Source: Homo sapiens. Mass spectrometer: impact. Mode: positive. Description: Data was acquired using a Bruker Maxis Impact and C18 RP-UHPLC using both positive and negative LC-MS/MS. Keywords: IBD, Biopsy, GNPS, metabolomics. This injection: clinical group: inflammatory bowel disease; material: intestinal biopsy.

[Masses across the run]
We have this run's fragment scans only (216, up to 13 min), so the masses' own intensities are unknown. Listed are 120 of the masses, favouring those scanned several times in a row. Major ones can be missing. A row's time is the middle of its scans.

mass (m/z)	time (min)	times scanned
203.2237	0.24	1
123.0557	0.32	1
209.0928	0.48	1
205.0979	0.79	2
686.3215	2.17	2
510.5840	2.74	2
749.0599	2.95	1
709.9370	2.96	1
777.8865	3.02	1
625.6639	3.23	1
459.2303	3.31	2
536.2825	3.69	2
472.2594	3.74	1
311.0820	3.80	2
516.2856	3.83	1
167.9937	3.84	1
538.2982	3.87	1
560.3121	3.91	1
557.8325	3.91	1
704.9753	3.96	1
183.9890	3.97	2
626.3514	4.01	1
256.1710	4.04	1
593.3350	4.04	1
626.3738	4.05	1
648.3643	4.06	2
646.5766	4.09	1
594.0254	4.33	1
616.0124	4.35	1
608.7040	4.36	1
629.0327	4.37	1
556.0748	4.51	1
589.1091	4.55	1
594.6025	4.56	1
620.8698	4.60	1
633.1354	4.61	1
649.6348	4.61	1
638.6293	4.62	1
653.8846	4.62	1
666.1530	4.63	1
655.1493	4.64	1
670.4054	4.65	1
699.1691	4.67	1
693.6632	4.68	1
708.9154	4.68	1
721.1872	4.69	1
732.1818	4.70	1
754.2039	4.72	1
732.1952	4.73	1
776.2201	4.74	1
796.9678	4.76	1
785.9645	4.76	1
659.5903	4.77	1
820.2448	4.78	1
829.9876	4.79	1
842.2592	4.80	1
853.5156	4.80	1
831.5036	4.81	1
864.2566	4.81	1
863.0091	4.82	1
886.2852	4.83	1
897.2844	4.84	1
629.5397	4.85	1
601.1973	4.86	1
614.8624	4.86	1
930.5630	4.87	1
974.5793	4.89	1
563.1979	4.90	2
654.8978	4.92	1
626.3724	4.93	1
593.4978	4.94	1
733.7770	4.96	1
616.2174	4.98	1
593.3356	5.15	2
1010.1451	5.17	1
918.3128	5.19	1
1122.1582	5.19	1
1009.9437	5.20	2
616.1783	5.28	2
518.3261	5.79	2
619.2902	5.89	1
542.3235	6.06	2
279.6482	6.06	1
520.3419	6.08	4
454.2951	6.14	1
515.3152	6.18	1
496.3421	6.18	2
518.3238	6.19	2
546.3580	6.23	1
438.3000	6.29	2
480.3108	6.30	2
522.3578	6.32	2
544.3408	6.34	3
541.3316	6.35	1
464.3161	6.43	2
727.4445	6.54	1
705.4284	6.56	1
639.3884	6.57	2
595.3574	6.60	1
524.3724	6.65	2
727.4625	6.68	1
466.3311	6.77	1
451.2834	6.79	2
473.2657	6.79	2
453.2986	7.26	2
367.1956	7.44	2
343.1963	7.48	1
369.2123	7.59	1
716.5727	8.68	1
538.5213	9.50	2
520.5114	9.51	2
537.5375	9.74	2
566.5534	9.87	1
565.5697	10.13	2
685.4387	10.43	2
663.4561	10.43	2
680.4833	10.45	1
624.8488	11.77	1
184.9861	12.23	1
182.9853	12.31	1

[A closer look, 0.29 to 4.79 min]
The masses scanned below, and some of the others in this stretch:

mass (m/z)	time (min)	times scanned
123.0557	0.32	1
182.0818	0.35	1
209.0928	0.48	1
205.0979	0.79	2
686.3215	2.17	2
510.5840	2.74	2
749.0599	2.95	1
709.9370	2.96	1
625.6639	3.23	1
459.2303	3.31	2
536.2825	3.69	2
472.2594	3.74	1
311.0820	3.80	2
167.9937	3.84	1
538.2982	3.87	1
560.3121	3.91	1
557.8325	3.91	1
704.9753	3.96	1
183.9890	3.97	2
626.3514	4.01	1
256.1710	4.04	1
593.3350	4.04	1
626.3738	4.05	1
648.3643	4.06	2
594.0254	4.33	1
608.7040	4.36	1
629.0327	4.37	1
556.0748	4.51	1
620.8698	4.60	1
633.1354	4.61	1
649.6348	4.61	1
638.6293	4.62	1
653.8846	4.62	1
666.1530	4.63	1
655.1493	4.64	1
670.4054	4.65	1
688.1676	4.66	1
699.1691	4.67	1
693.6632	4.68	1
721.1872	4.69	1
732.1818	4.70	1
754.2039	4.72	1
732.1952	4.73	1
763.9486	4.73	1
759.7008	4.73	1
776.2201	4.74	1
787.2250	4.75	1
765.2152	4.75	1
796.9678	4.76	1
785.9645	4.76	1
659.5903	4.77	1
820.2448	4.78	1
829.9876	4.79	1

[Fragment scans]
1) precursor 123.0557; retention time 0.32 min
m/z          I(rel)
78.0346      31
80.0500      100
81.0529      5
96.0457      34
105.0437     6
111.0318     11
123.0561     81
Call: Best structure, with high confidence: Nicotinamide, NC(=O)c1cccnc1 (C6H6N2O, [M+H]+). Class: Pyridines and derivatives.
Structure candidates for C6H6N2O [M+H]+, most likely first: 91% Nicotinamide, NC(=O)c1cccnc1 | 9% not listed
Peak assignments: 123.0561 C6H7N2O+ (precursor) | 96.0457 C5H6NO+ (loss of HCN) | 80.0500 C5H6N+ (loss of HNCO) | 78.0346 C5H4N+ (loss of CH3NO)

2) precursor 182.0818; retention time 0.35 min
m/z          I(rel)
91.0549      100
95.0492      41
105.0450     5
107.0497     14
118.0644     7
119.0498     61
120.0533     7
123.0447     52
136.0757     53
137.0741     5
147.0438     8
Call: Tyrosine, C9H11NO3, [M+H]+, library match (level 2). SMILES NC(Cc1ccc(O)cc1)C(=O)O. (Organic acids and derivatives / Carboxylic acids and derivatives).
Peak assignments: 147.0438 C9H7O2+ (loss of H2O + NH3) | 136.0757 C8H10NO+ tyrosine immonium | 123.0447 C7H7O2+ (loss of C2H5NO) | 119.0498 C8H7O+ (loss of CH5NO2) | 107.0497 C7H7O+ hydroxybenzyl | 95.0492 C6H7O+ (piece *c1ccc(O)cc1) | 91.0549 C7H7+ benzyl/tropylium

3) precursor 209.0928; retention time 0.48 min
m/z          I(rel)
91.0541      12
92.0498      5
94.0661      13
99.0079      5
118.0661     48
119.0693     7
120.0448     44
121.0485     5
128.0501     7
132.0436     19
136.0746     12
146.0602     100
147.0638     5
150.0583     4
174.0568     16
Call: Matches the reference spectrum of Kynurenine. Formula C10H12N2O3, ion [M+H]+, structure Nc1ccccc1C(=O)CC(N)C(=O)O. Isomers are not excluded. Compound class: Organic oxygen compounds / Organooxygen compounds.
Peak assignments: 146.0602 C9H8NO+ (loss of CH5NO2) | 128.0501 C9H6N+ | 120.0448 C7H6NO+ (piece *C(=O)c1ccccc1N) | 118.0661 C8H8N+ (loss of C2H5NO3) | 99.0079 C4H3O3+ | 94.0661 C6H8N+ (piece *c1ccccc1N) | 92.0498 C6H6N+ (piece *c1ccccc1N) | 91.0541 C7H7+

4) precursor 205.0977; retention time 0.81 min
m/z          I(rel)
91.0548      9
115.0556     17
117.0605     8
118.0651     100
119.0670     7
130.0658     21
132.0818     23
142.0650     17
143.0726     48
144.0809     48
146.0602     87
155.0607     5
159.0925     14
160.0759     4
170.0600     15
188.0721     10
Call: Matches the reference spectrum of Tryptophan. Formula C11H12N2O2, ion [M+H]+, structure NC(Cc1c[nH]c2ccccc12)C(=O)O. (Organoheterocyclic compounds > Indoles and derivatives).
Peak assignments: 188.0721 C11H10NO2+ (loss of NH3) | 170.0600 C11H8NO+ (loss of H2O + NH3) | 159.0925 C10H11N2+ tryptophan immonium | 146.0602 C9H8NO+ (loss of C2H5NO) | 143.0726 C10H9N+• | 142.0650 C10H8N+ (loss of CH5NO2) | 132.0818 C9H10N+ (piece *Cc1c[nH]c2ccccc12) | 130.0658 C9H8N+ indolylmethyl (quinolinium) | 118.0651 C8H8N+ (piece *c1c[nH]c2ccccc12) | 115.0556 C9H7+ (loss of C2H6N2O2) | 91.0548 C7H7+

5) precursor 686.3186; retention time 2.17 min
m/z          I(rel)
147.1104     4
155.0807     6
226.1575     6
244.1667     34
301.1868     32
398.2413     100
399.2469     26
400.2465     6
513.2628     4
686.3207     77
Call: C29H48N7O10S+; most likely C29H47N7O10S as [M+H]+. No structure assigned. Class: Polypeptides.
Structure candidates for C29H47N7O10S [M+H]+, most likely first: 21% CSCCC(NC(C)=O)C(=O)NC(CC(=O)O)C(=O)N1CCCC1C(=O)NCC(=O)N1CCCC1C(=O)NC(CCCCN)C(=O)O (in silico) | 79% not listed
Peak assignments: 686.3207 C29H48N7O10S+ (precursor) | 244.1667 C11H22N3O3+

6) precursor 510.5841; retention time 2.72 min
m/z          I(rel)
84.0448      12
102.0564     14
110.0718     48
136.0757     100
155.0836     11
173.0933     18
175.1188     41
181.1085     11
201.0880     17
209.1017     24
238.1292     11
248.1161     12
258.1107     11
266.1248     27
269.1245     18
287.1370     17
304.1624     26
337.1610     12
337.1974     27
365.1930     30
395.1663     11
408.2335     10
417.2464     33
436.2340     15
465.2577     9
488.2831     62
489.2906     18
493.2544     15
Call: Low-mass fragments fit 110.0718 C5H8N3+, 84.0448 C4H6NO+.

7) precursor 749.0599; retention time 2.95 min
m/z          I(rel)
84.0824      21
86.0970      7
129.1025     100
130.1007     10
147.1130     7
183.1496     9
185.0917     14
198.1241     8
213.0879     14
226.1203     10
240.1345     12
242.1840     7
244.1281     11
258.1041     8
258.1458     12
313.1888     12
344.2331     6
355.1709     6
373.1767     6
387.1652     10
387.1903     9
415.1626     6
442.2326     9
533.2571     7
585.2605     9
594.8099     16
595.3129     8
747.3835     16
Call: Low-mass fragments fit 147.1130 C6H15N2O2+, 129.1025 C6H13N2O+, 86.0970 C5H12N+.

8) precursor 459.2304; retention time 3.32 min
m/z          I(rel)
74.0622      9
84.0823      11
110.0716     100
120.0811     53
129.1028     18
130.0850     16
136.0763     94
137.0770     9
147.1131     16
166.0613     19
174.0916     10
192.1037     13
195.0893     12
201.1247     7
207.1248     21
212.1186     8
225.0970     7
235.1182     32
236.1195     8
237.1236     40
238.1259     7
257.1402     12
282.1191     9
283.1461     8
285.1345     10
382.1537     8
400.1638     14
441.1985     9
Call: Low-mass fragments fit 147.1131 C6H15N2O2+, 136.0763 C8H10NO+, 129.1028 C6H13N2O+, 120.0811 C8H10N+, 110.0716 C5H8N3+.

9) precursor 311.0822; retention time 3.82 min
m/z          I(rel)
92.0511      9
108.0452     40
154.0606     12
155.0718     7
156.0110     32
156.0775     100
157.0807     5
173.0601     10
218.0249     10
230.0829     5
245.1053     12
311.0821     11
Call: [M+H]+ of C12H14N4O4S, probably Sulfadimethoxine, COc1cc(NS(=O)(=O)c2ccc(N)cc2)nc(OC)n1. Class: Benzene and substituted derivatives.
Structure candidates for C12H14N4O4S [M+H]+, most likely first: 79% Sulfadimethoxine, COc1cc(NS(=O)(=O)c2ccc(N)cc2)nc(OC)n1 | 9% sulphamoprine, COc1cc(OC)nc(NS(=O)(=O)c2ccc(N)cc2)n1 | 5% Sulfadoxine, COc1ncnc(NS(=O)(=O)c2ccc(N)cc2)c1OC | 7% not listed
Peak assignments: 311.0821 C12H15N4O4S+ (precursor) | 245.1053 C12H13N4O2+ (loss of H2O2S) | 156.0775 C6H10N3O2+ (piece *Nc1cc(OC)nc(OC)n1) | 155.0718 C8H11O3+ | 108.0452 C6H6NO+

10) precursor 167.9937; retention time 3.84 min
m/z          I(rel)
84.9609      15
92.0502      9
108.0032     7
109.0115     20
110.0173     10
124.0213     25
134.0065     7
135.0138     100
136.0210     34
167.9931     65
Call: [M+H]+, C7H5NS2, Sc1nc2ccccc2s1, 2-Mercaptobenzothiazole [level 2]. Belongs to Organoheterocyclic compounds / Benzothiazoles.
Peak assignments: 167.9931 C7H6NS2+ (precursor) | 135.0138 C7H5NS+• | 124.0213 C6H6NS+ (loss of CS) | 109.0115 C6H5S+ (loss of CHNS) | 92.0502 C6H6N+ (loss of CS2)

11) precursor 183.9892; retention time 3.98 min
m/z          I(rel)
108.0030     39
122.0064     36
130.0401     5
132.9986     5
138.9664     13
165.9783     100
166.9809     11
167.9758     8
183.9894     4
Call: [M+H]+ of C7H5NOS2; best candidate, uncertain: 2-hydroxysulfanyl-1,3-benzothiazole, OSc1nc2ccccc2s1.
Structure candidates for C7H5NOS2 [M+H]+, most likely first: 60% 2-hydroxysulfanyl-1,3-benzothiazole, OSc1nc2ccccc2s1 | 40% not listed
Peak assignments: 183.9894 C7H6NOS2+ (precursor) | 165.9783 C7H4NS2+ (loss of H2O) | 122.0064 C6H4NS+ (loss of CH2OS) | 108.0030 C6H4S+•

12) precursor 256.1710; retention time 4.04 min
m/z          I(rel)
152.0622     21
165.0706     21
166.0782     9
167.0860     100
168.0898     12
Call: Composition C17H22NO+; not identified further. Class: Benzene and substituted derivatives.
Peak assignments: 167.0860 C13H11+ (loss of C4H11NO) | 152.0622 C12H8+•

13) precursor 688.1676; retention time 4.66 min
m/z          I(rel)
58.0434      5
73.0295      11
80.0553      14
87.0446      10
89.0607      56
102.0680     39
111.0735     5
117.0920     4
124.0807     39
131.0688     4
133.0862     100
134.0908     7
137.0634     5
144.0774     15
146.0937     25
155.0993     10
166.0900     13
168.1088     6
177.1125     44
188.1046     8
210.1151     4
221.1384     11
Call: C25H28F2N7O14+ fits the precursor's mass; [M+H]+ of C25H27F2N7O14. Structure not assigned.
Peak assignments: 221.1384 C10H21O5+ | 188.1046 C7H14N3O3+ | 146.0937 C5H12N3O2+ | 117.0920 C6H13O2+ | 111.0735 C3H9F2N2+ | 89.0607 C4H9O2+ | 87.0446 C4H7O2+ | 73.0295 C3H5O2+

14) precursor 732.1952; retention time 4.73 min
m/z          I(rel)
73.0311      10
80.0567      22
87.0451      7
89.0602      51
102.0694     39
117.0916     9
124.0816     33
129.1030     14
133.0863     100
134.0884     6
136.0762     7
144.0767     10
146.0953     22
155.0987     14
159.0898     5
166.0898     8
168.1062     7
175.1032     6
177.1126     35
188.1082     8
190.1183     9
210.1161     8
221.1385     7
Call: Low-mass fragments fit 136.0762 C8H10NO+, 129.1030 C6H13N2O+, 117.0916 C6H13O2+, 89.0602 C4H9O2+, 87.0451 C4H7O2+.

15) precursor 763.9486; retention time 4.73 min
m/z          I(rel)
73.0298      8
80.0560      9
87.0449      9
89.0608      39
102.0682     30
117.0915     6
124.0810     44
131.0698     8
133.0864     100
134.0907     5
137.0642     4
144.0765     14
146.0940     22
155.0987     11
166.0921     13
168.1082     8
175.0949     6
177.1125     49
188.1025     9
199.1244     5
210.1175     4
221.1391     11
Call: Low-mass fragments fit 117.0915 C6H13O2+, 87.0449 C4H7O2+.

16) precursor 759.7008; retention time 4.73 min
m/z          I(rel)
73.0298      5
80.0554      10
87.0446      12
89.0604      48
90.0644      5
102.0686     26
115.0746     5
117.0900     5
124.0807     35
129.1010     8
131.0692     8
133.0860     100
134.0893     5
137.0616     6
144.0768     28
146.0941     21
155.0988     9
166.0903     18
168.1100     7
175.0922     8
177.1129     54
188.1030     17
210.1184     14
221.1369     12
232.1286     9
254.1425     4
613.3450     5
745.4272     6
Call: Low-mass fragments fit 89.0604 C4H9O2+, 87.0446 C4H7O2+.

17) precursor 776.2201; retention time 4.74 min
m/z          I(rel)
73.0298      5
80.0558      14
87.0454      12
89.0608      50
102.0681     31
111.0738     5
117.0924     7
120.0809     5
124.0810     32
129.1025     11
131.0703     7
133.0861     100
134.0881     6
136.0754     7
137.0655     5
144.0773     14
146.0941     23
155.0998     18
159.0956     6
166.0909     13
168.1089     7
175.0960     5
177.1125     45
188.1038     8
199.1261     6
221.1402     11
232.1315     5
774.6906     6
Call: Low-mass fragments fit 129.1025 C6H13N2O+.

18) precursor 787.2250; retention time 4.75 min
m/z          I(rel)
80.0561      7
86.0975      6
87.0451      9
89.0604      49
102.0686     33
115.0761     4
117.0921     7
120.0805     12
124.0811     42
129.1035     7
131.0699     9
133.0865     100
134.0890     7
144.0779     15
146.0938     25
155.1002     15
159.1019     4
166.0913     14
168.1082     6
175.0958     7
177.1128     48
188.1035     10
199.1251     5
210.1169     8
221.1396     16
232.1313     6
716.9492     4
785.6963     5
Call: Low-mass fragments fit 117.0921 C6H13O2+, 89.0604 C4H9O2+.

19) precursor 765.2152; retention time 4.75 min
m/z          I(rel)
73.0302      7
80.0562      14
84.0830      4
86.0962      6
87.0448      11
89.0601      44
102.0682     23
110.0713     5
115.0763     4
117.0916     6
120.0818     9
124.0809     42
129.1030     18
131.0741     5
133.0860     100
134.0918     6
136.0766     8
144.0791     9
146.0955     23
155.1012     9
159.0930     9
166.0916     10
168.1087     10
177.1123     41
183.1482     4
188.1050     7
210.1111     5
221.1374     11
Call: Low-mass fragments fit 136.0766 C8H10NO+, 129.1030 C6H13N2O+, 120.0818 C8H10N+, 117.0916 C6H13O2+, 89.0601 C4H9O2+, 87.0448 C4H7O2+, 86.0962 C5H12N+.

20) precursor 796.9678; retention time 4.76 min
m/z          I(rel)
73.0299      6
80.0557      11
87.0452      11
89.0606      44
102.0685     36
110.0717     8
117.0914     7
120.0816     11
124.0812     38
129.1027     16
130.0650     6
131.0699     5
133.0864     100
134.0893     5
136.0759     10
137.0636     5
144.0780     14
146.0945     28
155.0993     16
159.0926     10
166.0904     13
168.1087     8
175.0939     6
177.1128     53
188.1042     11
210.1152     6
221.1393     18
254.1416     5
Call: Low-mass fragments fit 159.0926 C10H11N2+, 130.0650 C9H8N+, 129.1027 C6H13N2O+, 120.0816 C8H10N+, 117.0914 C6H13O2+, 110.0717 C5H8N3+, 89.0606 C4H9O2+.

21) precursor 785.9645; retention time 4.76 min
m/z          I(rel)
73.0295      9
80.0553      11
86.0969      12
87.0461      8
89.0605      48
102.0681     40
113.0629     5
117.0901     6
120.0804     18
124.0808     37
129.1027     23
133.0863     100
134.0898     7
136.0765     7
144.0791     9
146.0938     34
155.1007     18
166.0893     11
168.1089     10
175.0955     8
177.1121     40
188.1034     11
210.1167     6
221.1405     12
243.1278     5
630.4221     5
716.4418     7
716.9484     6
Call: Low-mass fragments fit 136.0765 C8H10NO+, 129.1027 C6H13N2O+, 89.0605 C4H9O2+, 86.0969 C5H12N+.

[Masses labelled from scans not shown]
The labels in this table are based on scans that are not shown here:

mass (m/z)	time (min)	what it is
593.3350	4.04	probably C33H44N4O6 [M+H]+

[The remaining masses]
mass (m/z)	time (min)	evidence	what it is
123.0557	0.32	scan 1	Nicotinamide, C6H6N2O [M+H]+
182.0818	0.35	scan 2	putatively Tyrosine, C9H11NO3 [M+H]+
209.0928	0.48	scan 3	putatively Kynurenine, C10H12N2O3 [M+H]+
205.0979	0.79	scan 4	putatively Tryptophan, C11H12N2O2 [M+H]+
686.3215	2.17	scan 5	probably C29H47N7O10S [M+H]+
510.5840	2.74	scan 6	unlabelled
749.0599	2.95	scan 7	unlabelled
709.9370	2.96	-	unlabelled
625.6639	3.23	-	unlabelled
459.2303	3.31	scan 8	unlabelled
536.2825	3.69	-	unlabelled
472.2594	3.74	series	probably an ethoxylated polymer, one of a series 44.026 Da apart in neutral mass
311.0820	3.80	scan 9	likely Sulfadimethoxine, C12H14N4O4S [M+H]+, often an added standard
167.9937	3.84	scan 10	putatively 2-Mercaptobenzothiazole, C7H5NS2 [M+H]+, usually a lab contaminant
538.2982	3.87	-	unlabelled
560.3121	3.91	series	probably an ethoxylated polymer, one of a series 44.026 Da apart in neutral mass
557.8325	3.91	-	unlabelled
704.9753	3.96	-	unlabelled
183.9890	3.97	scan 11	tentatively 2-hydroxysulfanyl-1,3-benzothiazole, C7H5NOS2 [M+H]+, usually a lab contaminant
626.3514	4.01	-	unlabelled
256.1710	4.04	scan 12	C17H22NO+
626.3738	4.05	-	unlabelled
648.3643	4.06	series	probably an ethoxylated polymer, one of a series 44.026 Da apart in neutral mass
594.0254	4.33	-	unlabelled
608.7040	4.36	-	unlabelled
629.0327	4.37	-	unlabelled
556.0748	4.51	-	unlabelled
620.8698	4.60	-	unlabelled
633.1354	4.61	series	probably an ethoxylated polymer, one of a series 44.026 Da apart in neutral mass
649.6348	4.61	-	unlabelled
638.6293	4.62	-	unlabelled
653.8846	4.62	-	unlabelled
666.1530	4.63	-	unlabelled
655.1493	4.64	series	probably an ethoxylated polymer, one of a series 44.026 Da apart in neutral mass
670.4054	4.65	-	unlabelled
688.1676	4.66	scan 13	probably C25H27F2N7O14 [M+H]+
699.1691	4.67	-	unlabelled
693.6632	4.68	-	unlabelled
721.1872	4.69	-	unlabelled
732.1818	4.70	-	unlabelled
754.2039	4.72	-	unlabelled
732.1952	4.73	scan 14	unlabelled
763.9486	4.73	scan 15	unlabelled
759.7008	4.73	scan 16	unlabelled
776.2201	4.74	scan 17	unlabelled
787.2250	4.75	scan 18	unlabelled
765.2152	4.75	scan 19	unlabelled
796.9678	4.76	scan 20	unlabelled
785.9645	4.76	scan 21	unlabelled
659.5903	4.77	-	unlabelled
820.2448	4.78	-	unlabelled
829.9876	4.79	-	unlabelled